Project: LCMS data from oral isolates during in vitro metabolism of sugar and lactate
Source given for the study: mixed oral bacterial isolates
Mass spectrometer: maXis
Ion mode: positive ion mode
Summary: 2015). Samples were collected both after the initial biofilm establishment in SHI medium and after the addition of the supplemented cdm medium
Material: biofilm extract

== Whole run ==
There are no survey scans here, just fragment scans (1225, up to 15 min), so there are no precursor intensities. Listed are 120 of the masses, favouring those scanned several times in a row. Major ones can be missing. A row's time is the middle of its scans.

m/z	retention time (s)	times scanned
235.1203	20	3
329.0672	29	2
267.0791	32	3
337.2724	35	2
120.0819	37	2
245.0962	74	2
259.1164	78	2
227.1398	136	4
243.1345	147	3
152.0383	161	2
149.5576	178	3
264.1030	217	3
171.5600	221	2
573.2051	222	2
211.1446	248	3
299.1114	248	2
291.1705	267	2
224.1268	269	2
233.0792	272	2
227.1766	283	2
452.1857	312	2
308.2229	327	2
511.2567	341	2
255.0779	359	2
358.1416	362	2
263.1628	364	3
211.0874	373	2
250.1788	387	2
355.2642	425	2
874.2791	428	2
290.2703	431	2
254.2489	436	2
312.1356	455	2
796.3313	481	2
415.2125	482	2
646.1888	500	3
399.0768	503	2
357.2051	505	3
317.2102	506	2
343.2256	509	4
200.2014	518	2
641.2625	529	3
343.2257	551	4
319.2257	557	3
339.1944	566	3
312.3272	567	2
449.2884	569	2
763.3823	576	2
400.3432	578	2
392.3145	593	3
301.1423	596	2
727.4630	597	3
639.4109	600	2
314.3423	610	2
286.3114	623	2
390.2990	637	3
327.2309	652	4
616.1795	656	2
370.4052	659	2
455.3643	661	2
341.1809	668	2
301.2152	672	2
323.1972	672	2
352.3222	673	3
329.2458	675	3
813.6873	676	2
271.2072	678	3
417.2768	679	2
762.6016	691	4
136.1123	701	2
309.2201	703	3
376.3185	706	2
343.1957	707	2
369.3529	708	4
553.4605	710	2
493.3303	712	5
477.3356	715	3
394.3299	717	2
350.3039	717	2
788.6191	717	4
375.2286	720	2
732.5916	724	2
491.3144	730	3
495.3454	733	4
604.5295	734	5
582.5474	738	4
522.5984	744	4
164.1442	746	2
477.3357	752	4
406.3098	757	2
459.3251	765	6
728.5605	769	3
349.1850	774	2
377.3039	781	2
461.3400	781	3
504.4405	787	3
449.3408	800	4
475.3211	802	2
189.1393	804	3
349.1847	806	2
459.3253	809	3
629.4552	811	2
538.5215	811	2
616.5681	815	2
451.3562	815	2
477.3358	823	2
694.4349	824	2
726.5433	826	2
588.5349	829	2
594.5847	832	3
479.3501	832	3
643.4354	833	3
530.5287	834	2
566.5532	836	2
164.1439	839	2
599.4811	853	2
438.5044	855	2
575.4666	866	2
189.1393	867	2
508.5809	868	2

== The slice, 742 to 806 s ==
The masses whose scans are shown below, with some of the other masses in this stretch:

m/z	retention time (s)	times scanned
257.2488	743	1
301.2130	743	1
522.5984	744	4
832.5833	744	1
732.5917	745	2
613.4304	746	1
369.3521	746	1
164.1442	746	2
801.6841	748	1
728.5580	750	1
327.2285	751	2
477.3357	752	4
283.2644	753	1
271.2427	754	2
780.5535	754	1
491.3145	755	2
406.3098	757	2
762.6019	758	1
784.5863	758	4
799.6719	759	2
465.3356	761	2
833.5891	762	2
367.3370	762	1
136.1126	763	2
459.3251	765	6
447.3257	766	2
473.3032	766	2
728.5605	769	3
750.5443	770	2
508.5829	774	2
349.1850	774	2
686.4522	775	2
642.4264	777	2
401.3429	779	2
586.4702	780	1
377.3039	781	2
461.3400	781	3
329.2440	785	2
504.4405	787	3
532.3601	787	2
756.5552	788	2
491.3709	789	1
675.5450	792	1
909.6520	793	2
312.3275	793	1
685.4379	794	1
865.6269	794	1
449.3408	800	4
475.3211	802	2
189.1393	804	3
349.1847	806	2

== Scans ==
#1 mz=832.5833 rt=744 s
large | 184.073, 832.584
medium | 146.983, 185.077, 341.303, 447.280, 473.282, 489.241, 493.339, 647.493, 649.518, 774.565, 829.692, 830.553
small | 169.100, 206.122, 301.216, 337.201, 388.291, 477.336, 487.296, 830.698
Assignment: A weak lead: PC 40:7, C48H82NO8P, [M+H]+. Confidence 0.57.
Peaks: 832.584 precursor; 489.241 C27H38O6P+; 487.296 C29H44O4P+; 473.282 C28H42O4P+; 341.303 C21H41O3+; 337.201 C19H29O5+; 301.216 C20H29O2+; 184.073 C5H15NO4P+; 146.983 C4H4O4P+

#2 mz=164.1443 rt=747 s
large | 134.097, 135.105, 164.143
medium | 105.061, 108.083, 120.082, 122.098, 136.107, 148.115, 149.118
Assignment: C11H18N+; most likely C11H17N as [M+H]+. No structure assigned. Confidence 0.97.
Peaks: 164.143 precursor; 134.097 C9H12N+ loss of C2H6; 122.098 C8H12N+ loss of C3H6; 120.082 C8H10N+ loss of C3H8

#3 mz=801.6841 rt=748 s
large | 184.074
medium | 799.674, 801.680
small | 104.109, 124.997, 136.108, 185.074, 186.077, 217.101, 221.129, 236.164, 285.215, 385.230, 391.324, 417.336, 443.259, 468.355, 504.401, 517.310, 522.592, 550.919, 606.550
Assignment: [M+H]+ of SM 41:1;O2, C46H93N2O6P (rule-based lipid annotation). Only the total of carbons and double bonds is known.
Peaks: 801.680 precursor; 522.592 C36H76N+; 236.164 C14H22NO2+; 217.101 C17H13+; 124.997 C4HN2O3+

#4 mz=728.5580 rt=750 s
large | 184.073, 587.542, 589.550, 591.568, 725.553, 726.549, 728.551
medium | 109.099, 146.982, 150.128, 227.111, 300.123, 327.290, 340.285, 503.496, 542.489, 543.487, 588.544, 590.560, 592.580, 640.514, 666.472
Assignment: Best ion formula, uncertain: C41H79NO7P+. This scan alone may not settle the call. Confidence 0.73.
Peaks: 728.551 precursor; 587.542 C39H71O3+; 542.489 C36H64NO2+; 340.285 C20H38NO3+; 327.290 C20H39O3+; 184.073 C5H15NO4P+; 150.128 C10H16N+; 109.099 C8H13+

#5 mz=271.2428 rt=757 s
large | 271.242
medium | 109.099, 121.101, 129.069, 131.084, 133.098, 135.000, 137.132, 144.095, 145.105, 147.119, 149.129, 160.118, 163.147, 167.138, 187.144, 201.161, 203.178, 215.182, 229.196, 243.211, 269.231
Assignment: Best ion formula, uncertain: C20H31+. This scan alone may not settle the call.

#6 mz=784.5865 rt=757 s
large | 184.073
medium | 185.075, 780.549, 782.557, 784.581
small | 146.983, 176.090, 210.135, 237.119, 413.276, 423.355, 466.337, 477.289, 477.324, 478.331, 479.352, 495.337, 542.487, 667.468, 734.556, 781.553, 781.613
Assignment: Ion formula C42H84NNaO8P+; adduct and structure open. This ion alone may not settle the call. Confidence 0.97.
Peaks: 784.581 precursor; 667.468 C36H69NaO7P+; 176.090 C7H14NO4+; 146.983 C4H4O4P+

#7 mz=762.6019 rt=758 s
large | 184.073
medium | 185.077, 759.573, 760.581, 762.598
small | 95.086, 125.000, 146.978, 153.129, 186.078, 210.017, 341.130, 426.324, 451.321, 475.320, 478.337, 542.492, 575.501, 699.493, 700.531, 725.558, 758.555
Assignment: Probably PC 34:0, C42H84NO8P, as [M+H]+. Confidence 0.85.
Peaks: 762.598 precursor; 184.073 C5H15NO4P+; 125.000 C2H6O4P+

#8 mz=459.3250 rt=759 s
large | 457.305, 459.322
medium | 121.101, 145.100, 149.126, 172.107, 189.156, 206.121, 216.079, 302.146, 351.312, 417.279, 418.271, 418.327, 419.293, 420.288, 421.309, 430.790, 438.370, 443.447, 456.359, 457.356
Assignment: Neutral losses: C3H6 to 417.279. Fragments with one fitting formula: 149.126 C6H17N2O2+. Formula: undetermined. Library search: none.

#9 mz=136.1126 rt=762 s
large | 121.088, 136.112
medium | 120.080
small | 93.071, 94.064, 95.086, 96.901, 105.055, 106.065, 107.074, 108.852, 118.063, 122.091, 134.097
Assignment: Ion formula C9H14N+; adduct and structure open. Confidence 1.00.
Peaks: 136.112 precursor; 120.080 C8H10N+ loss of CH4; 106.065 C7H8N+ loss of C2H6; 95.086 C7H11+ loss of C2H3N; 94.064 C6H8N+ loss of C3H6; 93.071 C7H9+ loss of C2H5N

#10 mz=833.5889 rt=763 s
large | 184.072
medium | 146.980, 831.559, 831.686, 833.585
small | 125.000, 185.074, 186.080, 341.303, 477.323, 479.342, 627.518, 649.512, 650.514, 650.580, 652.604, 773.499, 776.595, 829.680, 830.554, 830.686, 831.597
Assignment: A weak lead: PC 40:7, C48H82NO8P, [M+H]+. The selected precursor is its M+1 isotope peak. Confidence 0.58.

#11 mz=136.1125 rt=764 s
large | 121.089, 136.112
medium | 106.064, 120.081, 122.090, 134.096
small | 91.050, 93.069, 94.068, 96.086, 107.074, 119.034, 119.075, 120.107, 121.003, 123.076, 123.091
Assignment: Ion formula C9H14N+; adduct and structure open. Confidence 1.00.
Peaks: 136.112 precursor; 120.081 C8H10N+ loss of CH4; 106.064 C7H8N+ loss of C2H6; 93.069 C7H9+ loss of C2H5N

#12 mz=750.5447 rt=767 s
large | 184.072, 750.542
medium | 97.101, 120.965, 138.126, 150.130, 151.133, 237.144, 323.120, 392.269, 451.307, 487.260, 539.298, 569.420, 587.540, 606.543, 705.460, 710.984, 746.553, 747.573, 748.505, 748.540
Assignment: Best ion formula, uncertain: C41H78NNaO7P+. This ion alone may not settle the call. Confidence 0.79.
Peaks: 750.542 precursor; 237.144 C12H22NaO3+; 97.101 C7H13+

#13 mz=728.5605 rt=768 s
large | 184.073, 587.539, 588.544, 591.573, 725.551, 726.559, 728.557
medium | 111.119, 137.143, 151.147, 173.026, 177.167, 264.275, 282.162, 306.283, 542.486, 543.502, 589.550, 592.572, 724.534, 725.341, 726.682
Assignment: Best ion formula, uncertain: C41H79NO7P+. Confidence 0.57.
Peaks: 728.557 precursor; 591.573 C39H75O3+; 587.539 C39H71O3+; 184.073 C5H15NO4P+; 151.147 C11H19+

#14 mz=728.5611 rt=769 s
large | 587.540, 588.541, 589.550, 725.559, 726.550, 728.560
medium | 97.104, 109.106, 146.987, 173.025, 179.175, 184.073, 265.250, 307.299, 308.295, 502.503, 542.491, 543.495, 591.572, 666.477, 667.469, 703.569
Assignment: Best ion formula, uncertain: C41H79NO7P+. Confidence 0.81. Likely class: Glycerophospholipids.
Peaks: 728.560 precursor; 666.477 C38H69NO6P+; 591.572 C39H75O3+; 588.541 C35H75NO3P+; 587.540 C39H71O3+; 542.491 C36H64NO2+; 308.295 C20H38NO+; 307.299 C21H39O+; 265.250 C18H33O+; 184.073 C5H15NO4P+

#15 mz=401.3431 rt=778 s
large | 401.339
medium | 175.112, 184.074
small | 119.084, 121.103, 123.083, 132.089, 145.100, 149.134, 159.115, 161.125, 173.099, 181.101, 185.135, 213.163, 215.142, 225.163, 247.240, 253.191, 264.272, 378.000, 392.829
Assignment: Fragments with one fitting formula: 149.134 C11H17+. Formula: undetermined. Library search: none.

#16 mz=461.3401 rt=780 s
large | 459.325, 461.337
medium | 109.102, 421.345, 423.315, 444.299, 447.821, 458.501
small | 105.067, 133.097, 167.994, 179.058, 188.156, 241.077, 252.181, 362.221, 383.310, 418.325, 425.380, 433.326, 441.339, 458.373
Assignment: Fragments with one fitting formula: 109.102 C8H13+. Candidate ion formulas, none certain: C27H45N2O4+ 0.16. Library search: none.

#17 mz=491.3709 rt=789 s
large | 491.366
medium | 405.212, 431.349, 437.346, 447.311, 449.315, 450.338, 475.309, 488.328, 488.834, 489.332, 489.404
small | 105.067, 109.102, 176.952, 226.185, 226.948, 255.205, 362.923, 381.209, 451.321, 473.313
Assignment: Neutral losses: C2H4O2 to 431.349. Fragments with one fitting formula: 109.102 C8H13+. Formula: undetermined. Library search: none.

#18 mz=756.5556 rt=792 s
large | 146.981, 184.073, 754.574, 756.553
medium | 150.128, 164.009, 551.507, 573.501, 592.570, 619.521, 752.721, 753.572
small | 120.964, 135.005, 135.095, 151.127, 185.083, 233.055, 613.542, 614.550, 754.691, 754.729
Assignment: Probably PC 34:3, C42H78NO8P, as [M+H]+. Confidence 0.74.
Peaks: 756.553 precursor; 614.550 C40H72NO3+; 551.507 C35H67O4+; 233.055 C9H14O5P+; 164.009 C4H7NO4P+; 150.128 C10H16N+

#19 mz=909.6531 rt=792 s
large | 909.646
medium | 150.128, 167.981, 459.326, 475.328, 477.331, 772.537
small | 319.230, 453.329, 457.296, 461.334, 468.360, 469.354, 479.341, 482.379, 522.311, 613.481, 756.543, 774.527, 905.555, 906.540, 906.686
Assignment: Fragments with one fitting formula: 150.128 C10H16N+. Formula: undetermined. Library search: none.

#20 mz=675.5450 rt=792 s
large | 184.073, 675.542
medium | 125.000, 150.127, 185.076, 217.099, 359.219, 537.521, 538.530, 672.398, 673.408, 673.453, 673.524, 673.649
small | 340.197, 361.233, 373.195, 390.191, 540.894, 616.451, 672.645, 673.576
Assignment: SM 32:1;O2, C37H75N2O6P, [M+H]+; sphingomyelin by its class-specific fragments.
Peaks: 675.542 precursor; 150.127 C10H16N+; 125.000 C2H6O4P+

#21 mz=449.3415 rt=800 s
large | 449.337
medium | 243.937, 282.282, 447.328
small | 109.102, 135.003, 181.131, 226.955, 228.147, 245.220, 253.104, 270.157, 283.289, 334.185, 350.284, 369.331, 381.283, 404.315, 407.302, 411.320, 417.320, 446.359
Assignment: Neutral losses: CH3NO to 404.315. Fragments with one fitting formula: 109.102 C8H13+. Formula: undetermined. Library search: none.

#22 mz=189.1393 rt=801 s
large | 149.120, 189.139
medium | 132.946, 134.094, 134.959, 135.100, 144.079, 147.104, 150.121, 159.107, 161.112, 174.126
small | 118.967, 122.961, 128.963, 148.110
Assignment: Ion formula C12H17N2+; adduct and structure open.

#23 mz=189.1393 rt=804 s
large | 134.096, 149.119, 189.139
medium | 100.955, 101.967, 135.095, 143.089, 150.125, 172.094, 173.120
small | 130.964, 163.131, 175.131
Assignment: Ion formula C12H17N2+; adduct and structure open. This scan alone may not settle the call. Confidence 0.96.
Peaks: 189.139 precursor; 134.096 C9H12N+ loss of C3H5N

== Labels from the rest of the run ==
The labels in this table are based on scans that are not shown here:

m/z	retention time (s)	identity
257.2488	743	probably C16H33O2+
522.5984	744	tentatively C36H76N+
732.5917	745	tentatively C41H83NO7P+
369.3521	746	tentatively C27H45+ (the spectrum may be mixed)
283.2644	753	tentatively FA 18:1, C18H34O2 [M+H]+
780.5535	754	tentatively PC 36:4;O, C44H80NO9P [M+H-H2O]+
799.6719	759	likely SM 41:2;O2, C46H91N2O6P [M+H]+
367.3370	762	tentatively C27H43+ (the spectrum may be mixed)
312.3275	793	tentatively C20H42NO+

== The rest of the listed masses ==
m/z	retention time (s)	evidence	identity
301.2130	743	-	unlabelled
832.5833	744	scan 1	tentatively PC 40:7, C48H82NO8P [M+H]+
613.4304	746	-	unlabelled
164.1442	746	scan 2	probably C11H17N [M+H]+
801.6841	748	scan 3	SM 41:1;O2, C46H93N2O6P [M+H]+
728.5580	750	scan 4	tentatively C41H79NO7P+
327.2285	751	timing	probably [M+2Na-H]+ of the molecule that gives 283.2644 (tentatively FA 18:1)
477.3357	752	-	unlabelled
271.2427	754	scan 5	tentatively C20H31+
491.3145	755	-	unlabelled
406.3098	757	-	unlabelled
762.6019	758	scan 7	likely PC 34:0, C42H84NO8P [M+H]+
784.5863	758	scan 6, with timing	probably [M+Na]+ of the molecule that gives 762.6019 (likely PC 34:0)
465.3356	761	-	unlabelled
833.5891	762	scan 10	perhaps an isotope peak of C48H83NO8P+
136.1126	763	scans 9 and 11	C9H14N+
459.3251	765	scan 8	unlabelled
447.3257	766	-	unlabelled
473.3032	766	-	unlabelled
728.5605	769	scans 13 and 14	tentatively C41H79NO7P+
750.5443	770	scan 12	tentatively C41H78NNaO7P+
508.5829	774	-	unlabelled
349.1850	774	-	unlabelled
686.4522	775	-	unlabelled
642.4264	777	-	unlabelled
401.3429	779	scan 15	unlabelled
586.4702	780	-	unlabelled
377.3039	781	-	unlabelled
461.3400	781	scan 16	unlabelled
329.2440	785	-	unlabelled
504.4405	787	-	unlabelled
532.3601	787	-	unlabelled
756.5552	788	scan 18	likely PC 34:3, C42H78NO8P [M+H]+
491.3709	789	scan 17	unlabelled
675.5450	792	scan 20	SM 32:1;O2, C37H75N2O6P [M+H]+
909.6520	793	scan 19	unlabelled
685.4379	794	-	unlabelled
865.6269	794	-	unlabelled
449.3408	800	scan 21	unlabelled
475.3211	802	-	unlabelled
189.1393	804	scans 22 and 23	probably C12H17N2+
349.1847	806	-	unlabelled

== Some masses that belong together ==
- At 753 s, 2 masses probably come from one molecule, tentatively FA 18:1 (C18H34O2): 283.2644 [M+H]+ and 327.2285 [M+2Na-H]+.
- At 758 s, 2 masses probably come from one molecule, likely PC 34:0 (C42H84NO8P): 762.6019 [M+H]+ and 784.5863 [M+Na]+.